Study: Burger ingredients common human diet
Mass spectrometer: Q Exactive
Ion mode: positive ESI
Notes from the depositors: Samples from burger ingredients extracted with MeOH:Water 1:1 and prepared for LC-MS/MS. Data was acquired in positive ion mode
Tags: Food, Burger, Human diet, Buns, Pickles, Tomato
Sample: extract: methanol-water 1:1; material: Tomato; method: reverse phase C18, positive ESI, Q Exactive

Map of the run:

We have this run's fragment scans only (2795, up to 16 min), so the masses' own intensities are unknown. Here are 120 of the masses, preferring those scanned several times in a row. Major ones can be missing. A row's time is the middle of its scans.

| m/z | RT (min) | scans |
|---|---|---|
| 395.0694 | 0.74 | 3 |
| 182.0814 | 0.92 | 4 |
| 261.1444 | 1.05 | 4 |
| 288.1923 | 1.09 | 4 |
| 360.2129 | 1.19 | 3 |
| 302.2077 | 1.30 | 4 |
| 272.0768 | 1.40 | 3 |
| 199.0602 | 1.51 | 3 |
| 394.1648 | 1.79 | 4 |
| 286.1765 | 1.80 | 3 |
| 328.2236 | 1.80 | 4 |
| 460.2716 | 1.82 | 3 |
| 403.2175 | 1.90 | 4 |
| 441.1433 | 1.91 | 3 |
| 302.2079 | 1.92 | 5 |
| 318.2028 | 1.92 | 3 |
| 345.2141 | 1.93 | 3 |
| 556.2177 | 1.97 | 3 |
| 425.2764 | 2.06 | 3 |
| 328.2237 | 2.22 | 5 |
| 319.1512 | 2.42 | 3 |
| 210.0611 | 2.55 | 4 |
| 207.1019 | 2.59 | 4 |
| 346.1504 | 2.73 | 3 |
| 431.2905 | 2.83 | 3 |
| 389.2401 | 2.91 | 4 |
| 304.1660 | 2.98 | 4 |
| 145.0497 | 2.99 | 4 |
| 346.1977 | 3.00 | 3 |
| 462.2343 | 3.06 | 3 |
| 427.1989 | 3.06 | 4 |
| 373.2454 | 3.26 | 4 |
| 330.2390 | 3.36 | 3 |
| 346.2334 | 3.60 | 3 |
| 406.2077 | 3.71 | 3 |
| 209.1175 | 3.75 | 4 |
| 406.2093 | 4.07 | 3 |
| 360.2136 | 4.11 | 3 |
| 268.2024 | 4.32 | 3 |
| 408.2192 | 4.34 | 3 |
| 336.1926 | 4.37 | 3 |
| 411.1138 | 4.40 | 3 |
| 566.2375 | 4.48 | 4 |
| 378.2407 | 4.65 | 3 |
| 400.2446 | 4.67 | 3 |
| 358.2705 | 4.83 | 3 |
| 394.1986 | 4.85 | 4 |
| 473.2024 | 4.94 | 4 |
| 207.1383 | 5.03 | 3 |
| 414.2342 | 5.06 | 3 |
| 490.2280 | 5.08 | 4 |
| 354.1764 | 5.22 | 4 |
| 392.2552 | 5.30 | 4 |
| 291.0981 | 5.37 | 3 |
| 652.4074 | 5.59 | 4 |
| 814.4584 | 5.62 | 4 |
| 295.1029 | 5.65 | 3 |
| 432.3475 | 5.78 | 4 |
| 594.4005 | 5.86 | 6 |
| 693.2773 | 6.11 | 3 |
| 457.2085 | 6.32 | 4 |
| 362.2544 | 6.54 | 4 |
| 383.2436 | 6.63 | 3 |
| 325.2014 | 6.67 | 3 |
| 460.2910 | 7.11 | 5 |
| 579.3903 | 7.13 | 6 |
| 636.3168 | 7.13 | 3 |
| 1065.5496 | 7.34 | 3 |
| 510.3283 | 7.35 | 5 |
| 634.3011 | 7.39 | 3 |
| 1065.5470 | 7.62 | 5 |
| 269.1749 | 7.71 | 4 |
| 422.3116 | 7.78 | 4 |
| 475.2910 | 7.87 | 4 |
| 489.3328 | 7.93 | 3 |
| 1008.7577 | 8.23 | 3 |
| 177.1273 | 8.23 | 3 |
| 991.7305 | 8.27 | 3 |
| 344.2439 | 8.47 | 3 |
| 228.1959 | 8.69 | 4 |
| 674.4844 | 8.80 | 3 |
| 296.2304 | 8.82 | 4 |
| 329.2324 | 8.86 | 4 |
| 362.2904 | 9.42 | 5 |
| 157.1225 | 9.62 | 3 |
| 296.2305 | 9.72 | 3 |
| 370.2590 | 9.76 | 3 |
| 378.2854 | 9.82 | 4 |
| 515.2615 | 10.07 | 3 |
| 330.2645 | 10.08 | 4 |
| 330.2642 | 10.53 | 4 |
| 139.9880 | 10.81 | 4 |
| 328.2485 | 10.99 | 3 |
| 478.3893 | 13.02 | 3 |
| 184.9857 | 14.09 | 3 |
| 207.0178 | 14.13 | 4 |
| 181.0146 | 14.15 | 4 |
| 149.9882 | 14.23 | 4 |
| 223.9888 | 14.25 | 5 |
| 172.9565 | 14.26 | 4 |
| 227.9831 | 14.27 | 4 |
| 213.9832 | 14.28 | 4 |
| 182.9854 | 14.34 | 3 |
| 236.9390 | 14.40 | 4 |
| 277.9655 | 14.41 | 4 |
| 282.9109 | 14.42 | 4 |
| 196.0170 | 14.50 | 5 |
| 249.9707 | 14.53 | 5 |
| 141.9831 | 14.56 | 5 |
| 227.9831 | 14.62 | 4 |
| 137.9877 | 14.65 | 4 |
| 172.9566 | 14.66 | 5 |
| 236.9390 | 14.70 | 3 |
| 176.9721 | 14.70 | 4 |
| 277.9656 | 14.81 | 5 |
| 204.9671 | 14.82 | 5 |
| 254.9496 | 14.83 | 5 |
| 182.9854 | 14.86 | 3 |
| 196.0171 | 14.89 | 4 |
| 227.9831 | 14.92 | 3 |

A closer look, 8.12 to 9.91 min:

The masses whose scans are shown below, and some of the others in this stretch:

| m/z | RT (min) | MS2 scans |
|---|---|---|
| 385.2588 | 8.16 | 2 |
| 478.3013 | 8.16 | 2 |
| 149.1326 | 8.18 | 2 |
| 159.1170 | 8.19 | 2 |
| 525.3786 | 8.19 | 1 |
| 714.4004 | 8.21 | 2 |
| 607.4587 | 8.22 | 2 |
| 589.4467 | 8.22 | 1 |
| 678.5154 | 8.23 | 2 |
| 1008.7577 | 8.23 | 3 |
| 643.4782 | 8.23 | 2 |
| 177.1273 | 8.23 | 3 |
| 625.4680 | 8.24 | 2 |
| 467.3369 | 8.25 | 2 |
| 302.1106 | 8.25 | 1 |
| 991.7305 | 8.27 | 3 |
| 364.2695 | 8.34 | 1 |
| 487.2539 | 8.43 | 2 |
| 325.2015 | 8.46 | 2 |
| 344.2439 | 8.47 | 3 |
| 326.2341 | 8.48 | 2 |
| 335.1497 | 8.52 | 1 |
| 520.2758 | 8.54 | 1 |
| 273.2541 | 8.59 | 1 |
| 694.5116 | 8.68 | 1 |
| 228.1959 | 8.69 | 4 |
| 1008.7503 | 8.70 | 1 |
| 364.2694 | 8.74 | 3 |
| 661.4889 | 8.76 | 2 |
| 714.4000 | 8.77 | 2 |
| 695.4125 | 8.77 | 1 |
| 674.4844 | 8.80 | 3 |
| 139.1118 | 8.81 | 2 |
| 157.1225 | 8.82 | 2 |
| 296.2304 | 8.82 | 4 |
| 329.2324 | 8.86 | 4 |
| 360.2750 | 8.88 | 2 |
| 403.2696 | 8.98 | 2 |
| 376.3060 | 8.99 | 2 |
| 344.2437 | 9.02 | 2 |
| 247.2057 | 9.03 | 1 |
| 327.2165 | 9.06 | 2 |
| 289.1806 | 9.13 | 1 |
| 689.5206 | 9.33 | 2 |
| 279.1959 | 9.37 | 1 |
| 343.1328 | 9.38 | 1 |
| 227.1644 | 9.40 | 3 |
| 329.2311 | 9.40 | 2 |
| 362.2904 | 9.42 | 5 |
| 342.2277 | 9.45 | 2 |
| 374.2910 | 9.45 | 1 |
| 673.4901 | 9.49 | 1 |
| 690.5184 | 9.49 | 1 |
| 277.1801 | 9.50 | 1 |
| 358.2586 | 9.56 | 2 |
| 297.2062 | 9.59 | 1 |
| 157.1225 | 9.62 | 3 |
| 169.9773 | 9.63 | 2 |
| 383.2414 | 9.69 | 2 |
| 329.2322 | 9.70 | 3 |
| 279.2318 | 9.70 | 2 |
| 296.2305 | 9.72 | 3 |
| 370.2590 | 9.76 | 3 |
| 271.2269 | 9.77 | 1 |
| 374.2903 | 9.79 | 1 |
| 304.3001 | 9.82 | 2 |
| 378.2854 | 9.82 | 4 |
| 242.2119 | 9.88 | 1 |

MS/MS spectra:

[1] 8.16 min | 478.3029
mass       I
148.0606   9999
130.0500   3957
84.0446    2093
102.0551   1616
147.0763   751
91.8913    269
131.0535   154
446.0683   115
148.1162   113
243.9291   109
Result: Tentative formulas, best first: C24H40N5O5+, score 0.22. Fragments with one fitting formula: 148.0606 C5H10NO4+, 147.0763 C5H11N2O3+, 130.0500 C5H8NO3+, 102.0551 C4H8NO2+, 84.0446 C4H6NO+.

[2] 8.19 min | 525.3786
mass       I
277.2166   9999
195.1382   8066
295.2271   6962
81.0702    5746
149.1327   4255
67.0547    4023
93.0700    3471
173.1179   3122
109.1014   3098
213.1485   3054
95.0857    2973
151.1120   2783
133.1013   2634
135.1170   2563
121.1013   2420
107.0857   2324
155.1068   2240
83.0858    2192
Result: The ion is C30H53O7+. Another ion of the same compound would help confirm this.
Peak formulas, by exact mass:
- 295.2271 C18H31O3+
- 277.2166 C18H29O2+
- 213.1485 C12H21O3+
- 195.1382 C12H19O2+
- 173.1179 C9H17O3+
- 155.1068 C9H15O2+
- 151.1120 C10H15O+
- 149.1327 C11H17+
- 135.1170 C10H15+
- 133.1013 C10H13+
- 121.1013 C9H13+
- 109.1014 C8H13+
- 107.0857 C8H11+
- 95.0857 C7H11+
- 93.0700 C7H9+
- 83.0858 C6H11+
- 81.0702 C6H9+
- 67.0547 C5H7+

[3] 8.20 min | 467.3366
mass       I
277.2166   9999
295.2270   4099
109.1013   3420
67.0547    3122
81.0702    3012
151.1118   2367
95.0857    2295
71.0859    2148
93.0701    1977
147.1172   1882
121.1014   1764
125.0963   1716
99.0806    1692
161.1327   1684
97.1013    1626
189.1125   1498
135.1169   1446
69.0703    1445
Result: Best ion formula, uncertain: C27H47O6+.
Peak formulas, by exact mass:
- 295.2270 C18H31O3+
- 277.2166 C18H29O2+
- 189.1125 C9H17O4+
- 161.1327 C12H17+
- 151.1118 C10H15O+
- 147.1172 C11H15+
- 135.1169 C10H15+
- 125.0963 C8H13O+
- 121.1014 C9H13+
- 109.1013 C8H13+
- 99.0806 C6H11O+
- 97.1013 C7H13+
- 95.0857 C7H11+
- 93.0701 C7H9+
- 81.0702 C6H9+
- 71.0859 C5H11+
- 69.0703 C5H9+
- 67.0547 C5H7+

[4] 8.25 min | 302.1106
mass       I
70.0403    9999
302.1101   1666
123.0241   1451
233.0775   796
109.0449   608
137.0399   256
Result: Neutral formula C16H13F2N3O ([M+H]+); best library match flutriafol, SMILES Fc1ccccc1C(O)(Cn1cncn1)c1ccc(F)cc1.
Peak formulas, by exact mass:
- 302.1101 C16H14F2N3O+ (precursor)
- 233.0775 C14H11F2O+ from *CC(O)(c1ccc(F)cc1)c1ccccc1F
- 137.0399 C8H6FO+
- 123.0241 C7H4FO+
- 109.0449 C7H6F+ fluorobenzyl

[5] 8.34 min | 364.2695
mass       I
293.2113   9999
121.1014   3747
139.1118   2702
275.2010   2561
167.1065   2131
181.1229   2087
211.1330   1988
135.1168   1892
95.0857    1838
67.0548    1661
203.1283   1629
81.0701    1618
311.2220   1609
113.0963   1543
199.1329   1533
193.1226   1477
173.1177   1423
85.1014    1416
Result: C18H38NO6+; most likely C18H34O6 as [M+NH4]+. No structure assigned.
Peak formulas, by exact mass:
- 311.2220 C18H31O4+ (2 H2O + NH3 lost)
- 293.2113 C18H29O3+
- 275.2010 C18H27O2+
- 203.1283 C10H19O4+
- 199.1329 C11H19O3+
- 193.1226 C12H17O2+
- 181.1229 C11H17O2+
- 173.1177 C9H17O3+
- 167.1065 C10H15O2+
- 139.1118 C9H15O+
- 135.1168 C10H15+
- 121.1014 C9H13+
- 113.0963 C7H13O+
- 95.0857 C7H11+
- 85.1014 C6H13+
- 81.0701 C6H9+
- 67.0548 C5H7+

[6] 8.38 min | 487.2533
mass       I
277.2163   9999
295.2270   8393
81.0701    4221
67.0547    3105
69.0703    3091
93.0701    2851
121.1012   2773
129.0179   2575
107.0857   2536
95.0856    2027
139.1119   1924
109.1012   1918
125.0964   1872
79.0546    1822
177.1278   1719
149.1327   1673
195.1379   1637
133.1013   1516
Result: The ion is C24H39O10+.
Peak formulas, by exact mass:
- 295.2270 C18H31O3+
- 277.2163 C18H29O2+
- 195.1379 C12H19O2+
- 177.1278 C12H17O+
- 149.1327 C11H17+
- 139.1119 C9H15O+
- 133.1013 C10H13+
- 129.0179 C5H5O4+
- 125.0964 C8H13O+
- 121.1012 C9H13+
- 109.1012 C8H13+
- 107.0857 C8H11+
- 95.0856 C7H11+
- 93.0701 C7H9+
- 81.0701 C6H9+
- 79.0546 C6H7+
- 69.0703 C5H9+
- 67.0547 C5H7+

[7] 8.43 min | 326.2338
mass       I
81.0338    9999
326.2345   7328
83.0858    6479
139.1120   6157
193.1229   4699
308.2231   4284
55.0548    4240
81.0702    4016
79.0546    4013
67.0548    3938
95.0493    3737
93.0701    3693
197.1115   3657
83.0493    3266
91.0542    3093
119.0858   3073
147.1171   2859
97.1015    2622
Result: Best ion formula, uncertain: C18H32NO4+.
Peak formulas, by exact mass:
- 326.2345 C18H32NO4+ (precursor)
- 308.2231 C18H30NO3+ (H2O lost)
- 193.1229 C12H17O2+
- 147.1171 C11H15+
- 139.1120 C9H15O+
- 119.0858 C9H11+
- 97.1015 C7H13+
- 95.0493 C6H7O+
- 93.0701 C7H9+
- 91.0542 C7H7+
- 83.0858 C6H11+
- 83.0493 C5H7O+
- 81.0702 C6H9+
- 81.0338 C5H5O+
- 79.0546 C6H7+
- 67.0548 C5H7+
- 55.0548 C4H7+

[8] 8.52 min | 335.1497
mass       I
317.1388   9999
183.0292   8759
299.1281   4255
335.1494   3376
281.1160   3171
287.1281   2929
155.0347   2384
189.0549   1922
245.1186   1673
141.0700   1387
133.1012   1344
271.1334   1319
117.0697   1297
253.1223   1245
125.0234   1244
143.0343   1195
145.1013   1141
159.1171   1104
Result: C18H23O6+; most likely C18H22O6 as [M+H]+. No structure assigned.
Peak formulas, by exact mass:
- 335.1494 C18H23O6+ (precursor)
- 317.1388 C18H21O5+ (H2O lost)
- 299.1281 C18H19O4+ (2 H2O lost)
- 287.1281 C17H19O4+ (CH4O2 lost)
- 271.1334 C17H19O3+ (CH2O2 + H2O lost)
- 253.1223 C17H17O2+
- 189.0549 C11H9O3+
- 183.0292 C8H7O5+
- 159.1171 C12H15+
- 155.0347 C7H7O4+
- 145.1013 C11H13+
- 143.0343 C6H7O4+
- 141.0700 C11H9+
- 133.1012 C10H13+
- 125.0234 C6H5O3+
- 117.0697 C9H9+
Possible structures for C18H22O6 [M+H]+ (probability):
- Tetrodecamycin, C=C1OC(=O)C2=C1OC1C(O)C3(O)CCCCC3C(C)(C2=O)C1C, p=0.39
- other, p=0.61

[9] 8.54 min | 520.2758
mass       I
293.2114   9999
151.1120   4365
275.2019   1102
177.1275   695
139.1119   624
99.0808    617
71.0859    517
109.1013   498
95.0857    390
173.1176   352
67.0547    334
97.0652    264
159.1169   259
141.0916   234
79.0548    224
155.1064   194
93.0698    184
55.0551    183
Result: C24H42NO11+; most likely C24H38O11 as [M+NH4]+. No structure assigned.
Peak formulas, by exact mass:
- 293.2114 C18H29O3+
- 275.2019 C18H27O2+
- 177.1275 C12H17O+
- 151.1120 C10H15O+
- 139.1119 C9H15O+
- 109.1013 C8H13+
- 99.0808 C6H11O+
- 71.0859 C5H11+

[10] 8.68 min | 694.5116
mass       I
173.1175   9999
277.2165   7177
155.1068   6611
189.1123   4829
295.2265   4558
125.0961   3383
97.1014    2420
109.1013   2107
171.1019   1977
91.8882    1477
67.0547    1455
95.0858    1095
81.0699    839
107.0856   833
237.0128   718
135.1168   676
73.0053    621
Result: Tentative formulas, best first: C36H72NO11+, score 0.67. The first would be C36H68O11 as [M+NH4]+. Under C36H72NO11+: fragments: 295.2265 C18H31O3+, 277.2165 C18H29O2+, 189.1123 C9H17O4+, 173.1175 C9H17O3+, 171.1019 C9H15O3+, 155.1068 C9H15O2+, 135.1168 C10H15+, 125.0961 C8H13O+, 109.1013 C8H13+, 107.0856 C8H11+, 97.1014 C7H13+, 95.0858 C7H11+, 81.0699 C6H9+, 67.0547 C5H7+.

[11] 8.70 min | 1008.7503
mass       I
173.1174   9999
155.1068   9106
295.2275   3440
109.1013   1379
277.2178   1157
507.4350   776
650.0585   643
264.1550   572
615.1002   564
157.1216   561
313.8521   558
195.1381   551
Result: Fragments with one fitting formula: 173.1174 C9H17O3+, 155.1068 C9H15O2+, 109.1013 C8H13+.

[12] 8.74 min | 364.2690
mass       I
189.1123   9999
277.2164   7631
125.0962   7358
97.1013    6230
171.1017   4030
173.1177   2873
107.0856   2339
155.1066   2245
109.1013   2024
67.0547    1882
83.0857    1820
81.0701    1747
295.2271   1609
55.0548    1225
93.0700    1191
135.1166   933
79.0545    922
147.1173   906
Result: C18H38NO6+; most likely C18H34O6 as [M+NH4]+. No structure assigned.
Peak formulas, by exact mass:
- 189.1123 C9H17O4+
- 173.1177 C9H17O3+
- 171.1017 C9H15O3+
- 155.1066 C9H15O2+
- 147.1173 C11H15+
- 135.1166 C10H15+
- 125.0962 C8H13O+
- 109.1013 C8H13+
- 107.0856 C8H11+
- 97.1013 C7H13+
- 93.0700 C7H9+
- 83.0857 C6H11+
- 81.0701 C6H9+
- 79.0545 C6H7+
- 67.0547 C5H7+
- 55.0548 C4H7+

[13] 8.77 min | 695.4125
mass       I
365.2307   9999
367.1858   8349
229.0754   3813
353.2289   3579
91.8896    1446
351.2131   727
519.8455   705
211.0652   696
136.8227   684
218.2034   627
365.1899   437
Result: Best ion formula, uncertain: C36H64KO10+. Another ion of the same compound would help confirm this.

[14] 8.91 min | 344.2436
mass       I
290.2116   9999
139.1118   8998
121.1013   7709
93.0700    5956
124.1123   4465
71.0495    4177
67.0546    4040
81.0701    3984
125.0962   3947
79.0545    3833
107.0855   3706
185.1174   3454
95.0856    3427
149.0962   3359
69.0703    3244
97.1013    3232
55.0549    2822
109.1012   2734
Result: Best ion formula, uncertain: C18H34NO5+. Another ion of the same compound would help confirm this.
Peak formulas, by exact mass:
- 290.2116 C18H28NO2+ (3 H2O lost)
- 185.1174 C10H17O3+
- 149.0962 C10H13O+
- 139.1118 C9H15O+
- 125.0962 C8H13O+
- 124.1123 C8H14N+
- 121.1013 C9H13+
- 109.1012 C8H13+
- 107.0855 C8H11+
- 97.1013 C7H13+
- 95.0856 C7H11+
- 93.0700 C7H9+
- 81.0701 C6H9+
- 79.0545 C6H7+
- 71.0495 C4H7O+
- 69.0703 C5H9+
- 67.0546 C5H7+
- 55.0549 C4H7+

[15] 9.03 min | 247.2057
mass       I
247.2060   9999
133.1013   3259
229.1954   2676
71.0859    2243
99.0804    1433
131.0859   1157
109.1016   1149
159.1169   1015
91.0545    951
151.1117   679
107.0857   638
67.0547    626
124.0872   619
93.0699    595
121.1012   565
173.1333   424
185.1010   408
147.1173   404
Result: The ion is C17H27O+.
Peak formulas, by exact mass:
- 247.2060 C17H27O+ (precursor)
- 229.1954 C17H25+ (H2O lost)
- 173.1333 C13H17+ (C4H10O lost)
- 159.1169 C12H15+ (C5H12O lost)
- 151.1117 C10H15O+ (C7H12 lost)
- 147.1173 C11H15+
- 133.1013 C10H13+
- 131.0859 C10H11+
- 121.1012 C9H13+
- 109.1016 C8H13+
- 107.0857 C8H11+
- 99.0804 C6H11O+
- 93.0699 C7H9+
- 91.0545 C7H7+
- 71.0859 C5H11+
- 67.0547 C5H7+

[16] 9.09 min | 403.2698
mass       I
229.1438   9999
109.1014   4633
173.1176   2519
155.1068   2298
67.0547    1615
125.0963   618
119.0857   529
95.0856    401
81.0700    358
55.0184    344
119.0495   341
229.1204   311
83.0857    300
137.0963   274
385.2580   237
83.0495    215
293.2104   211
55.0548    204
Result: Best ion formula, uncertain: C21H39O7+.
Peak formulas, by exact mass:
- 229.1438 C12H21O4+
- 173.1176 C9H17O3+
- 155.1068 C9H15O2+
- 125.0963 C8H13O+
- 119.0857 C9H11+
- 109.1014 C8H13+
- 95.0856 C7H11+
- 67.0547 C5H7+

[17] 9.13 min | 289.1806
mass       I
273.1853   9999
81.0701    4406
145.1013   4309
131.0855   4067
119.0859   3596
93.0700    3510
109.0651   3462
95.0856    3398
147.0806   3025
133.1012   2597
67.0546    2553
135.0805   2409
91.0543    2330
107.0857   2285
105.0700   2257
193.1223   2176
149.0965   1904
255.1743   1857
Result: The ion is C18H25O3+.
Peak formulas, by exact mass:
- 193.1223 C12H17O2+ (C6H8O lost)
- 149.0965 C10H13O+
- 147.0806 C10H11O+
- 145.1013 C11H13+
- 135.0805 C9H11O+
- 133.1012 C10H13+
- 131.0855 C10H11+
- 119.0859 C9H11+
- 109.0651 C7H9O+
- 107.0857 C8H11+
- 105.0700 C8H9+
- 95.0856 C7H11+
- 93.0700 C7H9+
- 91.0543 C7H7+
- 81.0701 C6H9+
- 67.0546 C5H7+

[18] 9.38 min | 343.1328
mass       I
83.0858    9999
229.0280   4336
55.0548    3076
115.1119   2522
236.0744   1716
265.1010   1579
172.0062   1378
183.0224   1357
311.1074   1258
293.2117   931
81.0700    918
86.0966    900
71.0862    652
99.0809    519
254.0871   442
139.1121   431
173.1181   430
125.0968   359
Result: Best ion formula, uncertain: C15H23N2O5S+.
Peak formulas, by exact mass:
- 311.1074 C14H19N2O4S+ (CH4O lost)
- 265.1010 C13H17N2O2S+ (C2H6O3 lost)
- 236.0744 C12H14NO2S+
- 229.0280 C8H9N2O4S+
- 173.1181 C9H17O3+
- 172.0062 C6H6NO3S+
- 139.1121 C9H15O+
- 115.1119 C7H15O+
- 99.0809 C6H11O+
- 86.0966 C5H12N+
- 83.0858 C6H11+
- 81.0700 C6H9+
- 71.0862 C5H11+
- 55.0548 C4H7+

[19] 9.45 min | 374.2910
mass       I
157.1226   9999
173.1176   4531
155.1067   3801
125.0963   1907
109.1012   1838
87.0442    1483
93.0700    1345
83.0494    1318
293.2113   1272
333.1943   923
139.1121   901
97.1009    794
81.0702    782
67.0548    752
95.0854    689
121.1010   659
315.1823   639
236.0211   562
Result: Best ion formula, uncertain: C20H40NO5+.
Peak formulas, by exact mass:
- 293.2113 C18H29O3+
- 173.1176 C9H17O3+
- 157.1226 C9H17O2+
- 155.1067 C9H15O2+
- 139.1121 C9H15O+
- 125.0963 C8H13O+
- 121.1010 C9H13+
- 109.1012 C8H13+
- 97.1009 C7H13+
- 95.0854 C7H11+
- 93.0700 C7H9+
- 87.0442 C4H7O2+
- 83.0494 C5H7O+
- 81.0702 C6H9+
- 67.0548 C5H7+

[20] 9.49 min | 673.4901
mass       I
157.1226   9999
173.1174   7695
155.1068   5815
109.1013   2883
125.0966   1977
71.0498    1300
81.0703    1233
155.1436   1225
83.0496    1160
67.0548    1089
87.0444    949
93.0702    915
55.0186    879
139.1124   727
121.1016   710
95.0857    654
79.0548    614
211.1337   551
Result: Tentative formulas, best first: C37H69O10+, score 0.78. The first would be C37H68O10 as [M+H]+. Under C37H69O10+: assigned ions: 211.1337 C12H19O3+, 173.1174 C9H17O3+, 157.1226 C9H17O2+, 155.1436 C10H19O+, 155.1068 C9H15O2+, 139.1124 C9H15O+, 125.0966 C8H13O+, 121.1016 C9H13+, 109.1013 C8H13+, 95.0857 C7H11+, 93.0702 C7H9+, 87.0444 C4H7O2+, 83.0496 C5H7O+, 81.0703 C6H9+, 79.0548 C6H7+, 71.0498 C4H7O+, 67.0548 C5H7+, 55.0186 C3H3O+.

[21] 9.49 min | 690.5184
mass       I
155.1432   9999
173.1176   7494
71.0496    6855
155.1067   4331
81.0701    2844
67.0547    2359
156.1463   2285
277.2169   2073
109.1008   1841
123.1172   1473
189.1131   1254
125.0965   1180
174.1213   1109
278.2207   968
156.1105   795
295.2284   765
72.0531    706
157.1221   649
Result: Fragments with one fitting formula: 173.1176 C9H17O3+, 155.1432 C10H19O+, 155.1067 C9H15O2+, 125.0965 C8H13O+, 123.1172 C9H15+, 109.1008 C8H13+, 81.0701 C6H9+, 71.0496 C4H7O+, 67.0547 C5H7+.

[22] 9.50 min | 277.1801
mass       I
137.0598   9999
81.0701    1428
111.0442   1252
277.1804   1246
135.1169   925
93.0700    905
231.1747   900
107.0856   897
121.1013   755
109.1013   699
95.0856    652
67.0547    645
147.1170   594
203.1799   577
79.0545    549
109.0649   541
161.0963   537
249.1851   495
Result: The ion is C17H25O3+.
Peak formulas, by exact mass:
- 277.1804 C17H25O3+ (precursor)
- 249.1851 C16H25O2+ (CO lost)
- 231.1747 C16H23O+ (CH2O2 lost)
- 203.1799 C15H23+ (C2H2O3 lost)
- 161.0963 C11H13O+
- 147.1170 C11H15+
- 137.0598 C8H9O2+
- 135.1169 C10H15+
- 121.1013 C9H13+
- 111.0442 C6H7O2+
- 109.1013 C8H13+
- 109.0649 C7H9O+
- 107.0856 C8H11+
- 95.0856 C7H11+
- 93.0700 C7H9+
- 81.0701 C6H9+
- 79.0545 C6H7+
- 67.0547 C5H7+

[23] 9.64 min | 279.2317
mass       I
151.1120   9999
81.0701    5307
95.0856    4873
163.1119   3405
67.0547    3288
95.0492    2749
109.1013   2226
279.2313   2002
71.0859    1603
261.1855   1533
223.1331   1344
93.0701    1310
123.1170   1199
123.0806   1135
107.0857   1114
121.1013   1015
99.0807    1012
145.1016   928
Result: The ion is C18H31O2+.
Peak formulas, by exact mass:
- 279.2313 C18H31O2+ (precursor)
- 163.1119 C11H15O+
- 151.1120 C10H15O+
- 145.1016 C11H13+
- 123.1170 C9H15+
- 123.0806 C8H11O+
- 121.1013 C9H13+
- 109.1013 C8H13+
- 107.0857 C8H11+
- 99.0807 C6H11O+
- 95.0856 C7H11+
- 95.0492 C6H7O+
- 93.0701 C7H9+
- 81.0701 C6H9+
- 71.0859 C5H11+
- 67.0547 C5H7+

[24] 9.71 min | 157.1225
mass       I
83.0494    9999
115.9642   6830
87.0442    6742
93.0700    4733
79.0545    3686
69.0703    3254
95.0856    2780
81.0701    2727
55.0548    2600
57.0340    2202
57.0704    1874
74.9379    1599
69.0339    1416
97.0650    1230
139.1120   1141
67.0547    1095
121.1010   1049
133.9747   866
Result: The ion is C9H17O2+.
Peak formulas, by exact mass:
- 139.1120 C9H15O+ (H2O lost)
- 121.1010 C9H13+ (2 H2O lost)
- 97.0650 C6H9O+ (C3H8O lost)
- 95.0856 C7H11+ (C2H6O2 lost)
- 93.0700 C7H9+
- 87.0442 C4H7O2+ (C5H10 lost)
- 83.0494 C5H7O+ (C4H10O lost)
- 81.0701 C6H9+ (C3H8O2 lost)
- 79.0545 C6H7+
- 69.0703 C5H9+ (C4H8O2 lost)
- 69.0339 C4H5O+ (C5H12O lost)
- 67.0547 C5H7+ (C4H10O2 lost)
- 57.0704 C4H9+
- 57.0340 C3H5O+
- 55.0548 C4H7+

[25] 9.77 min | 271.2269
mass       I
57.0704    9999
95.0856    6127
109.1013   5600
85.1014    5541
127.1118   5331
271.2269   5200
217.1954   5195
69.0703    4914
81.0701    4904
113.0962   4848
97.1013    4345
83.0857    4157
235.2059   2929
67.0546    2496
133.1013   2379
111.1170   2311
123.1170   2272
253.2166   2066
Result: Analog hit: FA 18:2;O | [M+H]+ | delta -26.0157 | -C2H2. 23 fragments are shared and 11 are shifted. Formula C16H30O3, [M+H]+. The scaffold is a hypothesis.
Peak formulas, by exact mass:
- 271.2269 C16H31O3+ (precursor)
- 253.2166 C16H29O2+ (H2O lost)
- 235.2059 C16H27O+ (2 H2O lost)
- 217.1954 C16H25+ (3 H2O lost)
- 133.1013 C10H13+
- 127.1118 C8H15O+
- 123.1170 C9H15+
- 113.0962 C7H13O+
- 111.1170 C8H15+
- 109.1013 C8H13+
- 97.1013 C7H13+
- 95.0856 C7H11+
- 85.1014 C6H13+
- 83.0857 C6H11+
- 81.0701 C6H9+
- 69.0703 C5H9+
- 67.0546 C5H7+
- 57.0704 C4H9+

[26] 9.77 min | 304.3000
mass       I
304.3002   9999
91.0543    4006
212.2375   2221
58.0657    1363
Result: [M]+ of C21H38N: Benzododecinium, CCCCCCCCCCCC[N+](C)(C)Cc1ccccc1, or an isomer much like it.
Peak formulas, by exact mass:
- 304.3002 C21H38N+ (precursor)
- 212.2375 C14H30N+ (C7H8 lost)
- 91.0543 C7H7+
- 58.0657 C3H8N+

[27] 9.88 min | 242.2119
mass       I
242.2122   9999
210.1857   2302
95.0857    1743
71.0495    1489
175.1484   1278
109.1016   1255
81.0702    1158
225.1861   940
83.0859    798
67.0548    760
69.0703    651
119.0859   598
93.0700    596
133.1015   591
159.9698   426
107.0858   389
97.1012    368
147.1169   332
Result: The ion is C14H28NO2+.
Peak formulas, by exact mass:
- 242.2122 C14H28NO2+ (precursor)
- 225.1861 C14H25O2+ (NH3 lost)
- 210.1857 C13H24NO+ (CH4O lost)
- 175.1484 C13H19+
- 147.1169 C11H15+
- 133.1015 C10H13+
- 119.0859 C9H11+
- 109.1016 C8H13+
- 107.0858 C8H11+
- 97.1012 C7H13+
- 95.0857 C7H11+
- 93.0700 C7H9+
- 83.0859 C6H11+
- 81.0702 C6H9+
- 71.0495 C4H7O+
- 69.0703 C5H9+
- 67.0548 C5H7+

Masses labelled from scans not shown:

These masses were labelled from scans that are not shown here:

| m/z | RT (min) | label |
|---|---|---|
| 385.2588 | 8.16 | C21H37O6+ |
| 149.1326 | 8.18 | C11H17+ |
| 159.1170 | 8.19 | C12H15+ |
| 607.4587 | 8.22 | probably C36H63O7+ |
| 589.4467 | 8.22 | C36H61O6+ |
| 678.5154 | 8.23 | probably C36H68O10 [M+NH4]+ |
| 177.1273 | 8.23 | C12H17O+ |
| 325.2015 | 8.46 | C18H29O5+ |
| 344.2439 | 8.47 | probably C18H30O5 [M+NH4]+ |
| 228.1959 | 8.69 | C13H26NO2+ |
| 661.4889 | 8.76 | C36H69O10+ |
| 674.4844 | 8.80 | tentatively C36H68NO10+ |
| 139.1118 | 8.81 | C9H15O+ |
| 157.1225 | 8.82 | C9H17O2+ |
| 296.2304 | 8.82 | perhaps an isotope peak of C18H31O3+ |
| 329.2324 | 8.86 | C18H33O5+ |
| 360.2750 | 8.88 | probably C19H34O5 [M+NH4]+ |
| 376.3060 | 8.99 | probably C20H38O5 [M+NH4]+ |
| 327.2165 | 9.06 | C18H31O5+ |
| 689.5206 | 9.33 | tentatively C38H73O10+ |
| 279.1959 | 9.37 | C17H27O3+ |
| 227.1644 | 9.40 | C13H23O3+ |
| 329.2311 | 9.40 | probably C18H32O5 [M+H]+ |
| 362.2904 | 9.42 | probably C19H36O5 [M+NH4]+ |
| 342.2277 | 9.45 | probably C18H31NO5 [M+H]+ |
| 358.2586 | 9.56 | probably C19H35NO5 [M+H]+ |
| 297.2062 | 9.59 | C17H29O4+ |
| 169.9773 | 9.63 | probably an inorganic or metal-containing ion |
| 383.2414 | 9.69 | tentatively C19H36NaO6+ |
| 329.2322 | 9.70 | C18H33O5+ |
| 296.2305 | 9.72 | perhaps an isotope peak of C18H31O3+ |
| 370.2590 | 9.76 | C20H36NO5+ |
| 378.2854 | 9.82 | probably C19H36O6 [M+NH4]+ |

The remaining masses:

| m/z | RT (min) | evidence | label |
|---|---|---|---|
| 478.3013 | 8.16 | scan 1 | no label |
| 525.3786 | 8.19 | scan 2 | probably C30H53O7+ |
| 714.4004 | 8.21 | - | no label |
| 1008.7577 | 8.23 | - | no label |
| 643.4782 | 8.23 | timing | probably [M+H-H2O]+ of the molecule that gives 678.5154 (C36H68O10) |
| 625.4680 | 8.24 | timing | probably [M+H-2H2O]+ of the molecule that gives 678.5154 (C36H68O10) |
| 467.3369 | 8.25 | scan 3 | tentatively C27H47O6+ |
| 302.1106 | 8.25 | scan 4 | putatively flutriafol, C16H13F2N3O [M+H]+ |
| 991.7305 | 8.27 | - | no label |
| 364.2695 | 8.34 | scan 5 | probably C18H34O6 [M+NH4]+ |
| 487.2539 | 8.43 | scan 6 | C24H39O10+ |
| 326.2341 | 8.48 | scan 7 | tentatively C18H32NO4+ |
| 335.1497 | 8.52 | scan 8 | probably C18H22O6 [M+H]+ |
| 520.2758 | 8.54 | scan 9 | probably C24H38O11 [M+NH4]+ |
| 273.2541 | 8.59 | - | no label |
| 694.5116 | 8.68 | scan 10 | no label |
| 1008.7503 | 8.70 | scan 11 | no label |
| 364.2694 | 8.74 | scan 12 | probably C18H34O6 [M+NH4]+ |
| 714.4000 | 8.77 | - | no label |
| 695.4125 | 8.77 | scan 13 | tentatively C36H64KO10+ |
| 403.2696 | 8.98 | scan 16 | tentatively C21H39O7+ |
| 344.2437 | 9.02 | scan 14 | tentatively C18H34NO5+ |
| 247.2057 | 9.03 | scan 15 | C17H27O+ |
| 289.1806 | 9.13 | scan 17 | C18H25O3+ |
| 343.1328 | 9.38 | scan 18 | tentatively C15H23N2O5S+ |
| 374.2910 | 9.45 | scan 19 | tentatively C20H40NO5+ |
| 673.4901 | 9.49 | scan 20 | no label |
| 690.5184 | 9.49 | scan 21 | no label |
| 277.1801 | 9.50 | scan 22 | C17H25O3+ |
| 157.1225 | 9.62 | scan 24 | C9H17O2+ |
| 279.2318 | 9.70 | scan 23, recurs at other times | C18H31O2+ (perhaps background, or a peak's tail) |
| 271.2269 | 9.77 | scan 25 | probably C16H30O3 [M+H]+ |
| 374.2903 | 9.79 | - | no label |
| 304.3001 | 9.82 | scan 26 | Benzododecinium or an isomer, C21H38N [M]+, usually a lab contaminant |
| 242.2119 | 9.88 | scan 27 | C14H28NO2+ |

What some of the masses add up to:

- At 8.23 min, 3 masses probably come from one molecule, C36H68O10: 678.5154 [M+NH4]+, 643.4782 [M+H-H2O]+ and 625.4680 [M+H-2H2O]+.